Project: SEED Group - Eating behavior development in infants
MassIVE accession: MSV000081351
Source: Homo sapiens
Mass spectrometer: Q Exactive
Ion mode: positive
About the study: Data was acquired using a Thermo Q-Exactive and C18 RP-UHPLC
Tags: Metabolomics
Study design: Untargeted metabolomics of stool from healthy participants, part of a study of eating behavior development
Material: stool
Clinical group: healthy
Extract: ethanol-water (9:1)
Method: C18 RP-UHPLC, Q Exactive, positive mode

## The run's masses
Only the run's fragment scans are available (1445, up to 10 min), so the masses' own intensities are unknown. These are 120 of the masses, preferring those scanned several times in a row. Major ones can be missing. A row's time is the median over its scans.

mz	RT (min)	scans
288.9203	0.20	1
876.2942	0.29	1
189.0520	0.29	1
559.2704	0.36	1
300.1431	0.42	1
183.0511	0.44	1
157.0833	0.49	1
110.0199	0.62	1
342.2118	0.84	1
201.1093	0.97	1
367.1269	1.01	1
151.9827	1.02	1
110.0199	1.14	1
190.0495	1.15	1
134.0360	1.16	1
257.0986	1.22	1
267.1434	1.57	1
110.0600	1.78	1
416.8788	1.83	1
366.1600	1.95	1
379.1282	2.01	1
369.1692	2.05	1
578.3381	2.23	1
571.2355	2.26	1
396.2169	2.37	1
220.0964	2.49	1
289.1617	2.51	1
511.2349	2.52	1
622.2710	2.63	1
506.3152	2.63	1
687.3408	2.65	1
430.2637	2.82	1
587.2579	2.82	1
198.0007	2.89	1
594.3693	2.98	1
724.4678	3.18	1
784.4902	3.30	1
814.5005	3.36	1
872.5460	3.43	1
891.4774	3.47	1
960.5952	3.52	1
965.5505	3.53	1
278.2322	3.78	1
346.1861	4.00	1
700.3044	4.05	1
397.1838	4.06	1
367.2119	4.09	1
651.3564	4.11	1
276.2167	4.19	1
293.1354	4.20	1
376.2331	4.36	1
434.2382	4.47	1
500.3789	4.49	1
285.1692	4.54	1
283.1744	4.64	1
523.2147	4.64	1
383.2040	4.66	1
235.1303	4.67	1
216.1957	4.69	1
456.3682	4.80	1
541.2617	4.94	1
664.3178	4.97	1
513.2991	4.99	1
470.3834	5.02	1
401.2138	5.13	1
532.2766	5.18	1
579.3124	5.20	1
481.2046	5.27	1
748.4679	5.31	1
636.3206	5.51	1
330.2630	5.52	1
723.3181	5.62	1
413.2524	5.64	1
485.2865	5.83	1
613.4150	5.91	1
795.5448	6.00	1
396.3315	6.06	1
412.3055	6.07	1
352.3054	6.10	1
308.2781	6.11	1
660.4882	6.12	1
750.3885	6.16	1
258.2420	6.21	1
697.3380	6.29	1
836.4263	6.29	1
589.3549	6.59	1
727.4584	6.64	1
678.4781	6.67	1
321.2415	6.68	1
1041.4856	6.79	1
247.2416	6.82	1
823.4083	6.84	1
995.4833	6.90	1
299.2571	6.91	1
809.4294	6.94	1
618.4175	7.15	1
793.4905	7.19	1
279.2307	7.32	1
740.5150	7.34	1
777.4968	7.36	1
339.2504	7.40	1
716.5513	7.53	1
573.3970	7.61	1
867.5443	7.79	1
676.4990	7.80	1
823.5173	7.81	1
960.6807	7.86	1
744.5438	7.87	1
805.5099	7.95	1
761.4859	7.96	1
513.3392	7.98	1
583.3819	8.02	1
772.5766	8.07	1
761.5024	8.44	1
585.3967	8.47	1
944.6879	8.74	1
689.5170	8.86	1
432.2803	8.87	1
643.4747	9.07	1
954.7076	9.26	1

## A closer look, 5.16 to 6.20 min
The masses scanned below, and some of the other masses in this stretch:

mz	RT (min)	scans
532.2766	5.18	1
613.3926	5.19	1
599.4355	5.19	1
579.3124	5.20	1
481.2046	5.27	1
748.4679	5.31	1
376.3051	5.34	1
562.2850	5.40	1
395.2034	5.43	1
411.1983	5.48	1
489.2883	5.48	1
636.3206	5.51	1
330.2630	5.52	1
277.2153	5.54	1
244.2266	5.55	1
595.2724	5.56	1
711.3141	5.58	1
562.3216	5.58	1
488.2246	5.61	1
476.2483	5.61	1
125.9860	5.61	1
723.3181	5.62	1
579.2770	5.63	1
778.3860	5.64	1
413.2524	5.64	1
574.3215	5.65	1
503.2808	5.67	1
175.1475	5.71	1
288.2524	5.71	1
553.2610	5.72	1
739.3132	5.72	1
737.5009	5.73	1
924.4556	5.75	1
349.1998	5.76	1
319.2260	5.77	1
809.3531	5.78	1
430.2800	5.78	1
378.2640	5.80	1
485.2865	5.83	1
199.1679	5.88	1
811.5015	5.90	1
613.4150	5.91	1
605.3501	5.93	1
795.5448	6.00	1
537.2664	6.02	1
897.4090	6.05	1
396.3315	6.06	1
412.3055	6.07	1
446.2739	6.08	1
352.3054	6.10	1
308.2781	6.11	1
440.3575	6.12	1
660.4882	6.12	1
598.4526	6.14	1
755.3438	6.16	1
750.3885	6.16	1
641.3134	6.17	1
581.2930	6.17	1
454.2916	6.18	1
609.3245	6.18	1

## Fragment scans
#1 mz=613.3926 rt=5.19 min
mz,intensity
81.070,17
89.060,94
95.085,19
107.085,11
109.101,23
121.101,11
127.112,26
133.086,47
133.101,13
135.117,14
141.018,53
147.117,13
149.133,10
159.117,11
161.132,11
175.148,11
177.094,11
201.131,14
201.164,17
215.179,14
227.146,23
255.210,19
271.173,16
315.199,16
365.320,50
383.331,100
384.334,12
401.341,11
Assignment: Ion C33H57O10+, likely [M+H]+ of C33H56O10; structure open.
Assigned peaks: 81.070 = C6H9+; 89.060 = C4H9O2+; 95.085 = C7H11+; 107.085 = C8H11+; 109.101 = C8H13+; 121.101 = C9H13+; 127.112 = C8H15O+; 135.117 = C10H15+; 141.018 = C6H5O4+; 147.117 = C11H15+; 149.133 = C11H17+; 159.117 = C12H15+; 161.132 = C12H17+; 175.148 = C13H19+; 201.164 = C15H21+; 215.179 = C16H23+; 255.210 = C19H27+; 383.331 = C27H43O+; 401.341 = C27H45O2+

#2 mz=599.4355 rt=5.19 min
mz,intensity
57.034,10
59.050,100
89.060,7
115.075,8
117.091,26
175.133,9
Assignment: [M+H]+, C30H62O11, CC(O)COC(C)COC(C)COC(C)COC(C)COC(C)COC(C)COC(C)COC(C)COC(C)CO, PPG (10) [level 2]. (Organic oxygen compounds > Organooxygen compounds).
Assigned peaks: 57.034 = C3H5O+; 59.050 = C3H7O+; 115.075 = C6H11O2+; 117.091 = C6H13O2+; 175.133 = C9H19O3+

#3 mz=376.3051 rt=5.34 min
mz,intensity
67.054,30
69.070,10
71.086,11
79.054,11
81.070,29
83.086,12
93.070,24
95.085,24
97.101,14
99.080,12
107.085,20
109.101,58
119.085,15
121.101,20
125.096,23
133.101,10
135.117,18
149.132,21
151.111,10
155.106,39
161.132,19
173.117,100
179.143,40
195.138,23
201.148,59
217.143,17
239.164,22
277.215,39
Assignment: Ion C20H42NO5+, likely [M+NH4]+ of C20H38O5; structure open.
Assigned peaks: 67.054 = C5H7+; 69.070 = C5H9+; 71.086 = C5H11+; 79.054 = C6H7+; 81.070 = C6H9+; 83.086 = C6H11+; 93.070 = C7H9+; 95.085 = C7H11+; 97.101 = C7H13+; 99.080 = C6H11O+; 107.085 = C8H11+; 109.101 = C8H13+; 119.085 = C9H11+; 121.101 = C9H13+; 125.096 = C8H13O+; 135.117 = C10H15+; 149.132 = C11H17+; 151.111 = C10H15O+; 155.106 = C9H15O2+; 161.132 = C12H17+; 173.117 = C9H17O3+; 179.143 = C12H19O+; 195.138 = C12H19O2+; 201.148 = C11H21O3+; 217.143 = C11H21O4+; 277.215 = C18H29O2+

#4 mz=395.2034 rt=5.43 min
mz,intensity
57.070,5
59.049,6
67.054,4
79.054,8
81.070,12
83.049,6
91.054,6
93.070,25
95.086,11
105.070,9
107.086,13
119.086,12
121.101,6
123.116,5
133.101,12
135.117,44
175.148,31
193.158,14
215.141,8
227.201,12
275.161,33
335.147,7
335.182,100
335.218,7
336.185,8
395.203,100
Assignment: Ion C19H32NaO7+, likely [M+Na]+ of C19H32O7; structure open.
Assigned peaks: 57.070 = C4H9+; 59.049 = C3H7O+; 67.054 = C5H7+; 79.054 = C6H7+; 81.070 = C6H9+; 83.049 = C5H7O+; 91.054 = C7H7+; 93.070 = C7H9+; 95.086 = C7H11+; 105.070 = C8H9+; 107.086 = C8H11+; 119.086 = C9H11+; 121.101 = C9H13+; 123.116 = C9H15+; 135.117 = C10H15+; 175.148 = C13H19+; 193.158 = C13H21O+; 215.141 = C13H20NaO+; 227.201 = C14H27O2+; 275.161 = C15H24NaO3+; 335.147 = C16H24NaO6+; 335.182 = C17H28NaO5+; 395.203 = precursor

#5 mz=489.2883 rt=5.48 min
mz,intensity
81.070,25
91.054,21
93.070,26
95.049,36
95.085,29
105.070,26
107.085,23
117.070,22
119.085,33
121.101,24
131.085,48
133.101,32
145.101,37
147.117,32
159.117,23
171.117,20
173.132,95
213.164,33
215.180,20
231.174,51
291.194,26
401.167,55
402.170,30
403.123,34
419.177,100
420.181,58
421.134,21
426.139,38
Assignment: By mass alone: 173.132 C13H17+, 171.117 C13H15+, 159.117 C12H15+, 147.117 C11H15+, 145.101 C11H13+, 131.085 C10H11+, 121.101 C9H13+, 119.085 C9H11+, 117.070 C9H9+, 107.085 C8H11+, 105.070 C8H9+, 95.085 C7H11+, 95.049 C6H7O+, 93.070 C7H9+, 91.054 C7H7+, 81.070 C6H9+. No confident formula. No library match.

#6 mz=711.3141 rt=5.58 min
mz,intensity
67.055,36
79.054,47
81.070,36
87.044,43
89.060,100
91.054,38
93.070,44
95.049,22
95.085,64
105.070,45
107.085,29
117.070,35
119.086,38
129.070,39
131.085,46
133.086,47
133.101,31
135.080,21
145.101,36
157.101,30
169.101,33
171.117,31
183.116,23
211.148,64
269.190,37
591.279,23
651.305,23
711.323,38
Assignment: By mass alone: 171.117 C13H15+, 169.101 C13H13+, 157.101 C12H13+, 145.101 C11H13+, 131.085 C10H11+, 129.070 C10H9+, 119.086 C9H11+, 117.070 C9H9+, 107.085 C8H11+, 105.070 C8H9+, 95.085 C7H11+, 95.049 C6H7O+, 93.070 C7H9+, 91.054 C7H7+, 89.060 C4H9O2+, 87.044 C4H7O2+, 81.070 C6H9+, 79.054 C6H7+, 67.055 C5H7+. Candidate ion formulas, none certain: C42H47O10+, score 0.45. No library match.

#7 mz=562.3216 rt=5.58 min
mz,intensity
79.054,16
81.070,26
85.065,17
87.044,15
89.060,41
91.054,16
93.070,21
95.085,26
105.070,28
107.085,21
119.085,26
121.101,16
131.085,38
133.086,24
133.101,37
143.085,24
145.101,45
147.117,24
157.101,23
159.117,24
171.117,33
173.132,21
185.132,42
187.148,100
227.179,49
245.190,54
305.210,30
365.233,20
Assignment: Ion C27H48NO11+, likely [M+NH4]+ of C27H44O11; structure open.
Assigned peaks: 79.054 = C6H7+; 81.070 = C6H9+; 85.065 = C5H9O+; 87.044 = C4H7O2+; 89.060 = C4H9O2+; 91.054 = C7H7+; 93.070 = C7H9+; 95.085 = C7H11+; 105.070 = C8H9+; 107.085 = C8H11+; 119.085 = C9H11+; 121.101 = C9H13+; 131.085 = C10H11+; 143.085 = C11H11+; 145.101 = C11H13+; 147.117 = C11H15+; 157.101 = C12H13+; 159.117 = C12H15+; 171.117 = C13H15+; 173.132 = C13H17+; 185.132 = C14H17+; 187.148 = C14H19+; 227.179 = C17H23+; 245.190 = C17H25O+; 305.210 = C19H29O3+; 365.233 = C21H33O5+

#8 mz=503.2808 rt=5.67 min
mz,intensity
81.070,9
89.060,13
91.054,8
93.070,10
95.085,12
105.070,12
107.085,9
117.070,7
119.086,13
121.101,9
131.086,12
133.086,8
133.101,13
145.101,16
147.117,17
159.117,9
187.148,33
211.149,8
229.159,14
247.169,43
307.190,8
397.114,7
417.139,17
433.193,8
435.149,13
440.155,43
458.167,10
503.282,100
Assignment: Ion C23H44NaO10+, likely [M+Na]+ of C23H44O10; structure open. This ion alone may not settle the call.
Assigned peaks: 81.070 = C6H9+; 89.060 = C4H9O2+; 91.054 = C7H7+; 93.070 = C7H9+; 95.085 = C7H11+; 105.070 = C8H9+; 107.085 = C8H11+; 117.070 = C9H9+; 119.086 = C9H11+; 121.101 = C9H13+; 131.086 = C10H11+; 145.101 = C11H13+; 147.117 = C11H15+; 159.117 = C12H15+; 187.148 = C14H19+; 211.149 = C16H19+; 229.159 = C16H21O+; 247.169 = C16H23O2+; 503.282 = precursor

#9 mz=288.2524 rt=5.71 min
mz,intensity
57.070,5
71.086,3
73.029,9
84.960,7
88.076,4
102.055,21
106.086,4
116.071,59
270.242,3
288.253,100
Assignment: [M+H]+ of C16H33NO3; probably 2-(dodecylamino)-3-hydroxybutanoic acid, CCCCCCCCCCCCNC(C(=O)O)C(C)O or a near isomer.
Chance of each structure for C16H33NO3 [M+H]+: 2-(dodecylamino)-3-hydroxybutanoic acid, CCCCCCCCCCCCNC(C(=O)O)C(C)O (0.34); 3-[2-hydroxydodecyl(methyl)amino]propanoic acid, CCCCCCCCCCC(O)CN(C)CCC(=O)O (0.06); not listed (0.60)
Assigned peaks: 57.070 = C4H9+; 71.086 = C5H11+; 73.029 = C3H5O2+; 88.076 = C4H10NO+; 102.055 = C4H8NO2+; 106.086 = C4H12NO2+; 116.071 = C5H10NO2+; 270.242 = C16H32NO2+; 288.253 = precursor

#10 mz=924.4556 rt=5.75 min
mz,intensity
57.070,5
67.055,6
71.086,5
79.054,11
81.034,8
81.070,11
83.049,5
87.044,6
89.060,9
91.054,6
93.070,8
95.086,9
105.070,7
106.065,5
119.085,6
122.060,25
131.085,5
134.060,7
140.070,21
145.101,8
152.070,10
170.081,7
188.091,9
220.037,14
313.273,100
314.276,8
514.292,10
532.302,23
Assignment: By mass alone: 145.101 C11H13+, 131.085 C10H11+, 122.060 C7H8NO+, 119.085 C9H11+, 106.065 C7H8N+, 105.070 C8H9+, 95.086 C7H11+, 93.070 C7H9+, 91.054 C7H7+, 89.060 C4H9O2+, 87.044 C4H7O2+, 81.070 C6H9+, 81.034 C5H5O+, 79.054 C6H7+, 71.086 C5H11+, 67.055 C5H7+. No confident formula. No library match.

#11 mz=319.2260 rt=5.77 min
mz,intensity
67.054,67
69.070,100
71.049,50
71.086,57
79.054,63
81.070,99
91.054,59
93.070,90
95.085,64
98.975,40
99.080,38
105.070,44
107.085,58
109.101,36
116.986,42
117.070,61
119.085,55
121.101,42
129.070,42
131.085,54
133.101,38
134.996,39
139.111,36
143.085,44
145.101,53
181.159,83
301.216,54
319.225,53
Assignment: The ion is C20H31O3+.
Assigned peaks: 67.054 = C5H7+; 69.070 = C5H9+; 71.049 = C4H7O+; 71.086 = C5H11+; 79.054 = C6H7+; 81.070 = C6H9+; 91.054 = C7H7+; 93.070 = C7H9+; 95.085 = C7H11+; 99.080 = C6H11O+; 105.070 = C8H9+; 107.085 = C8H11+; 109.101 = C8H13+; 117.070 = C9H9+; 119.085 = C9H11+; 121.101 = C9H13+; 129.070 = C10H9+; 131.085 = C10H11+; 139.111 = C9H15O+; 143.085 = C11H11+; 145.101 = C11H13+; 181.159 = C12H21O+; 301.216 = C20H29O2+; 319.225 = precursor

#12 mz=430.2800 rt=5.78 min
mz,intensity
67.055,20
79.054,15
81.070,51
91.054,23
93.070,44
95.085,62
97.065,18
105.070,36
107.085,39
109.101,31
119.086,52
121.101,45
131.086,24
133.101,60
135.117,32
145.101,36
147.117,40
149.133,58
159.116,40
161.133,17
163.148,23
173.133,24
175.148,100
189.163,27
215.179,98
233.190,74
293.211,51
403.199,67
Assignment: Ion C22H40NO7+, likely [M+NH4]+ of C22H36O7; structure open.
Assigned peaks: 67.055 = C5H7+; 79.054 = C6H7+; 81.070 = C6H9+; 91.054 = C7H7+; 93.070 = C7H9+; 95.085 = C7H11+; 97.065 = C6H9O+; 105.070 = C8H9+; 107.085 = C8H11+; 109.101 = C8H13+; 119.086 = C9H11+; 121.101 = C9H13+; 131.086 = C10H11+; 135.117 = C10H15+; 145.101 = C11H13+; 147.117 = C11H15+; 149.133 = C11H17+; 159.116 = C12H15+; 161.133 = C12H17+; 163.148 = C12H19+; 173.133 = C13H17+; 175.148 = C13H19+; 189.163 = C14H21+; 215.179 = C16H23+; 233.190 = C16H25O+; 293.211 = C18H29O3+

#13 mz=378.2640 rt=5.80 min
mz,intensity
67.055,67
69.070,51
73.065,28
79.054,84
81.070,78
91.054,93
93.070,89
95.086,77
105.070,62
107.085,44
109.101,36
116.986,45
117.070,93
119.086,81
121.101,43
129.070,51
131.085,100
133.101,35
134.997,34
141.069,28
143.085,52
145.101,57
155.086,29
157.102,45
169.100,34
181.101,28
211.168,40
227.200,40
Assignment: The ion is C22H36NO4+.
Assigned peaks: 67.055 = C5H7+; 69.070 = C5H9+; 73.065 = C4H9O+; 79.054 = C6H7+; 81.070 = C6H9+; 91.054 = C7H7+; 93.070 = C7H9+; 95.086 = C7H11+; 105.070 = C8H9+; 107.085 = C8H11+; 109.101 = C8H13+; 117.070 = C9H9+; 119.086 = C9H11+; 121.101 = C9H13+; 129.070 = C10H9+; 131.085 = C10H11+; 141.069 = C11H9+; 143.085 = C11H11+; 145.101 = C11H13+; 155.086 = C12H11+; 157.102 = C12H13+; 169.100 = C13H13+; 181.101 = C14H13+; 211.168 = C13H23O2+; 227.200 = C14H27O2+

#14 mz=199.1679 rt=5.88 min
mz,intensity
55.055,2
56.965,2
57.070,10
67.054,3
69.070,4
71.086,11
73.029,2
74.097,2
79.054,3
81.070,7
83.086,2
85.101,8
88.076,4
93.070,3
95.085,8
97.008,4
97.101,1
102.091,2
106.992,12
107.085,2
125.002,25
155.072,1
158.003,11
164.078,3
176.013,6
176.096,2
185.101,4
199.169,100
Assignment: The ion is C12H23O2+. A better scan would help confirm this.

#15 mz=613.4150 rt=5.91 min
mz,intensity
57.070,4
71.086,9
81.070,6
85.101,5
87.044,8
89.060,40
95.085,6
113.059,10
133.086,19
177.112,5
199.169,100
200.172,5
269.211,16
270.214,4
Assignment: Tentatively CCCCCCCCCC(=O)OCCOCCOCCOCCOCCOCCOCCOCCOCCOCCO (C30H60O12, [M+H]+). Class: Fatty Acyls.
Chance of each structure for C30H60O12 [M+H]+: CCCCCCCCCC(=O)OCCOCCOCCOCCOCCOCCOCCOCCOCCOCCO (0.63); not listed (0.37)
Assigned peaks: 57.070 = C4H9+; 71.086 = C5H11+; 81.070 = C6H9+; 85.101 = C6H13+; 87.044 = C4H7O2+; 89.060 = C4H9O2+; 95.085 = C7H11+; 113.059 = C6H9O2+; 177.112 = C8H17O4+; 199.169 = C12H23O2+; 269.211 = C16H29O3+

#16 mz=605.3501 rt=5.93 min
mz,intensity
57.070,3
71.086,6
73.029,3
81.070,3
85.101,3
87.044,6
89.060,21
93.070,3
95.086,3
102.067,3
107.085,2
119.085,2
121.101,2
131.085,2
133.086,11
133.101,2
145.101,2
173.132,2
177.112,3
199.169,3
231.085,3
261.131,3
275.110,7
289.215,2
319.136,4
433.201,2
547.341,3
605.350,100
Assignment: Ion C28H54NaO12+, likely [M+Na]+ of C28H54O12; structure open.
Chance of each structure for C28H54O12 [M+Na]+: CCCCCCCCCC(=O)OCCOCCOCCOCCOCCOCCOCCOCCOCC(=O)O (0.43); not listed (0.57)
Assigned peaks: 57.070 = C4H9+; 71.086 = C5H11+; 73.029 = C3H5O2+; 81.070 = C6H9+; 85.101 = C6H13+; 87.044 = C4H7O2+; 89.060 = C4H9O2+; 93.070 = C7H9+; 95.086 = C7H11+; 107.085 = C8H11+; 119.085 = C9H11+; 121.101 = C9H13+; 131.085 = C10H11+; 145.101 = C11H13+; 173.132 = C13H17+; 177.112 = C8H17O4+; 199.169 = C12H23O2+; 231.085 = C8H16NaO6+; 261.131 = C10H22NaO6+; 275.110 = C10H20NaO7+; 319.136 = C12H24NaO8+; 605.350 = precursor

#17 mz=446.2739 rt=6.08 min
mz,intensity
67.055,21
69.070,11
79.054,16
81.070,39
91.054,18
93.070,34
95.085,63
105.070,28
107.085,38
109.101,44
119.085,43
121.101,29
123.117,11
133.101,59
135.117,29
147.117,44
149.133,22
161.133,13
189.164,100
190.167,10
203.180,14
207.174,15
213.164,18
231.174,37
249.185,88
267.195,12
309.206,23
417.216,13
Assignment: Ion C22H40NO8+, likely [M+NH4]+ of C22H36O8; structure open.
Assigned peaks: 67.055 = C5H7+; 69.070 = C5H9+; 79.054 = C6H7+; 81.070 = C6H9+; 91.054 = C7H7+; 93.070 = C7H9+; 95.085 = C7H11+; 105.070 = C8H9+; 107.085 = C8H11+; 109.101 = C8H13+; 119.085 = C9H11+; 121.101 = C9H13+; 123.117 = C9H15+; 135.117 = C10H15+; 147.117 = C11H15+; 149.133 = C11H17+; 161.133 = C12H17+; 189.164 = C14H21+; 203.180 = C15H23+; 207.174 = C14H23O+; 213.164 = C16H21+; 231.174 = C16H23O+; 249.185 = C16H25O2+; 267.195 = C16H27O3+; 309.206 = C18H29O4+

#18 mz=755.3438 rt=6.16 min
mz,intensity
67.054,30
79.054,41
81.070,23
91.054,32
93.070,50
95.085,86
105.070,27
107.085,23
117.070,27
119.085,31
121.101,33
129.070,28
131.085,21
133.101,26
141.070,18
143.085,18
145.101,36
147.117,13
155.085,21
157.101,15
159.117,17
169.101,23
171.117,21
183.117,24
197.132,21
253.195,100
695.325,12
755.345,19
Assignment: Losses from the precursor: C2H4O2 to 695.325. Candidate ion formulas, none certain: C32H55N2O18+, score 0.83; C44H51O11+, score 0.10. If C32H55N2O18+: fragment formulas: 695.325 C30H51N2O16+, 253.195 C19H25+, 197.132 C15H17+, 183.117 C14H15+, 171.117 C13H15+, 169.101 C13H13+, 159.117 C12H15+, 157.101 C12H13+, 155.085 C12H11+, 147.117 C11H15+, 145.101 C11H13+, 143.085 C11H11+, 141.070 C11H9+, 131.085 C10H11+, 129.070 C10H9+, 121.101 C9H13+, 119.085 C9H11+, 117.070 C9H9+, 107.085 C8H11+, 105.070 C8H9+, 95.085 C7H11+, 93.070 C7H9+, 91.054 C7H7+, 81.070 C6H9+, 79.054 C6H7+, 67.054 C5H7+. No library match.

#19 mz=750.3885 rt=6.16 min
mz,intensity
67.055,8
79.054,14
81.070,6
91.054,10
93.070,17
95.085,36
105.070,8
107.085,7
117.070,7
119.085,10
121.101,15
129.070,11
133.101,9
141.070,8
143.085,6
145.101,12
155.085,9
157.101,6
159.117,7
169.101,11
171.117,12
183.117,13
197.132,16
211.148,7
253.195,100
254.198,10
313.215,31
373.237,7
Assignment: Candidate ion formulas, none certain: C35H60NO16+, score 0.67. The first would be C35H56O16 as [M+NH4]+. If C35H60NO16+: assigned product ions: 373.237 C23H33O4+, 313.215 C21H29O2+, 253.195 C19H25+, 211.148 C16H19+, 197.132 C15H17+, 183.117 C14H15+, 171.117 C13H15+, 169.101 C13H13+, 159.117 C12H15+, 157.101 C12H13+, 155.085 C12H11+, 145.101 C11H13+, 143.085 C11H11+, 141.070 C11H9+, 129.070 C10H9+, 121.101 C9H13+, 119.085 C9H11+, 117.070 C9H9+, 107.085 C8H11+, 105.070 C8H9+, 95.085 C7H11+, 93.070 C7H9+, 91.054 C7H7+, 81.070 C6H9+, 79.054 C6H7+, 67.055 C5H7+. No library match.

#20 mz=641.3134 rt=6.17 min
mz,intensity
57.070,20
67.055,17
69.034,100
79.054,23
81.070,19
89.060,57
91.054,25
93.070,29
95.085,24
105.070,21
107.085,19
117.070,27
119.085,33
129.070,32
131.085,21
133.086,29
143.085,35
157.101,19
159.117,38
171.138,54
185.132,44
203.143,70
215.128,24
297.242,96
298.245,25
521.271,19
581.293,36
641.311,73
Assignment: Losses from the precursor: C2H4O2 to 581.293. By mass alone: 171.138 C10H19O2+, 159.117 C12H15+, 157.101 C12H13+, 143.085 C11H11+, 131.085 C10H11+, 129.070 C10H9+, 119.085 C9H11+, 117.070 C9H9+, 107.085 C8H11+, 105.070 C8H9+, 95.085 C7H11+, 93.070 C7H9+, 91.054 C7H7+, 89.060 C4H9O2+, 81.070 C6H9+, 79.054 C6H7+, 69.034 C4H5O+, 67.055 C5H7+, 57.070 C4H9+. Candidate ion formulas, none certain: C32H49O13+, score 0.19; C30H50NaO13+, score 0.10. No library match.

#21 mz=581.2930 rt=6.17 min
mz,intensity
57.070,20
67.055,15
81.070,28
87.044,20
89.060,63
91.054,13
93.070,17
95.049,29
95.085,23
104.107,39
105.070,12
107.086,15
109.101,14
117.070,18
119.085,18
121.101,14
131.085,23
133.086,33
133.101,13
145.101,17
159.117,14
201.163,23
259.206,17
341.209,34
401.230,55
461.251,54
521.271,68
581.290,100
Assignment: Losses from the precursor: C2H4O2 to 521.271, C6H12O6 to 401.230. By mass alone: 159.117 C12H15+, 145.101 C11H13+, 131.085 C10H11+, 121.101 C9H13+, 119.085 C9H11+, 117.070 C9H9+, 109.101 C8H13+, 107.086 C8H11+, 105.070 C8H9+, 104.107 C5H14NO+, 95.085 C7H11+, 95.049 C6H7O+, 93.070 C7H9+, 91.054 C7H7+, 89.060 C4H9O2+, 87.044 C4H7O2+, 81.070 C6H9+, 67.055 C5H7+, 57.070 C4H9+. No confident formula. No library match.

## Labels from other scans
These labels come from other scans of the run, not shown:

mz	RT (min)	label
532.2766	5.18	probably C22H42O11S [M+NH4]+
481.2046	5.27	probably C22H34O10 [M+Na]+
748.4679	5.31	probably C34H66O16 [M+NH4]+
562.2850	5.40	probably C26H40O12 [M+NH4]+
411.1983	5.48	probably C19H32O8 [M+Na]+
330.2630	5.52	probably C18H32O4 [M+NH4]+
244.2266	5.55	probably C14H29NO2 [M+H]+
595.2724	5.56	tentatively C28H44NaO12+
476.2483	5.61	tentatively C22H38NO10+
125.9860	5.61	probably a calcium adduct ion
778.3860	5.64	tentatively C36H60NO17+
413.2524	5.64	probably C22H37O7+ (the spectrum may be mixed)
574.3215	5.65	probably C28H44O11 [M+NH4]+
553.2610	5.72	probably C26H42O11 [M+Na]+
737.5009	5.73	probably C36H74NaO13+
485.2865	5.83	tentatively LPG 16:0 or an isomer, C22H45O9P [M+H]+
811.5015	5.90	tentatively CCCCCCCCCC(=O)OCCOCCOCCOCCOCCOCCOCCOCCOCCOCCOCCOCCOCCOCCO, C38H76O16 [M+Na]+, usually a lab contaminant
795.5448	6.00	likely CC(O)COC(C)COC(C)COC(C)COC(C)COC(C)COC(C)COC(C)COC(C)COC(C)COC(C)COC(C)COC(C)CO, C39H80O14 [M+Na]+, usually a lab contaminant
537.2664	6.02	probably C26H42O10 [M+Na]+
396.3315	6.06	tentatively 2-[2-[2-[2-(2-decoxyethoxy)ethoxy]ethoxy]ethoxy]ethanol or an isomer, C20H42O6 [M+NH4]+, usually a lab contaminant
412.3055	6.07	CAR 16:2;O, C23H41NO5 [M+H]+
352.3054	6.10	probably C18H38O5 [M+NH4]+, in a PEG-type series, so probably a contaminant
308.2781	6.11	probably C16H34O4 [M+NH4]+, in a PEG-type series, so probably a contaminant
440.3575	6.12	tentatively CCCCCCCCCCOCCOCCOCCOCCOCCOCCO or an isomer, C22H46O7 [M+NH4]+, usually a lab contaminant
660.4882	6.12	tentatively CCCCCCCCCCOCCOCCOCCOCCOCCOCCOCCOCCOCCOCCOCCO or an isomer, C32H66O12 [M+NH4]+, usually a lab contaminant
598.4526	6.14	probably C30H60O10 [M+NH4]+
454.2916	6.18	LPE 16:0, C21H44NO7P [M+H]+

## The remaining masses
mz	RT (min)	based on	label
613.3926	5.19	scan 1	probably C33H56O10 [M+H]+
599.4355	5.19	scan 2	putatively PPG (10), C30H62O11 [M+H]+, usually a lab contaminant
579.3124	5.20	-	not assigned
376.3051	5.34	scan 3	probably C20H38O5 [M+NH4]+
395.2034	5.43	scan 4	probably C19H32O7 [M+Na]+
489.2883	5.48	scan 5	not assigned
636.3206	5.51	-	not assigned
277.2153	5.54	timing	probably [M+H-2H2O]+ of the molecule that gives 330.2630 (C18H32O4)
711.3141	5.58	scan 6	not assigned
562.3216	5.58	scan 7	probably C27H44O11 [M+NH4]+
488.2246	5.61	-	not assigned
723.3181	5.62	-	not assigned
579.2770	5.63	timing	probably [M+Na]+ of the molecule that gives 574.3215 (C28H44O11)
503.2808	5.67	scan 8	probably C23H44O10 [M+Na]+
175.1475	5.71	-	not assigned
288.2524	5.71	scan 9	likely 2-(dodecylamino)-3-hydroxybutanoic acid or an isomer, C16H33NO3 [M+H]+
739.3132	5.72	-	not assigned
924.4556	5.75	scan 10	not assigned
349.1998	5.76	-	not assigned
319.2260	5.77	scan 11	C20H31O3+
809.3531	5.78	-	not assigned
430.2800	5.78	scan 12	probably C22H36O7 [M+NH4]+
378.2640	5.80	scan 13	C22H36NO4+
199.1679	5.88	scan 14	probably C12H23O2+
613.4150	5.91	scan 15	tentatively CCCCCCCCCC(=O)OCCOCCOCCOCCOCCOCCOCCOCCOCCOCCO, C30H60O12 [M+H]+, usually a lab contaminant
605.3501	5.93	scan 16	probably C28H54O12 [M+Na]+
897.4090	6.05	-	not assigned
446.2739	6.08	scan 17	probably C22H36O8 [M+NH4]+
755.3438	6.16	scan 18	not assigned
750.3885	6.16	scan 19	not assigned
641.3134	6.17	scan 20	not assigned
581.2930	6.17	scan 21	not assigned
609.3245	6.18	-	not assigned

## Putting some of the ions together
- At 5.52 min, 2 masses probably come from one molecule, C18H32O4: 330.2630 [M+NH4]+ and 277.2153 [M+H-2H2O]+.
- At 5.65 min, 2 masses probably come from one molecule, C28H44O11: 574.3215 [M+NH4]+ and 579.2770 [M+Na]+.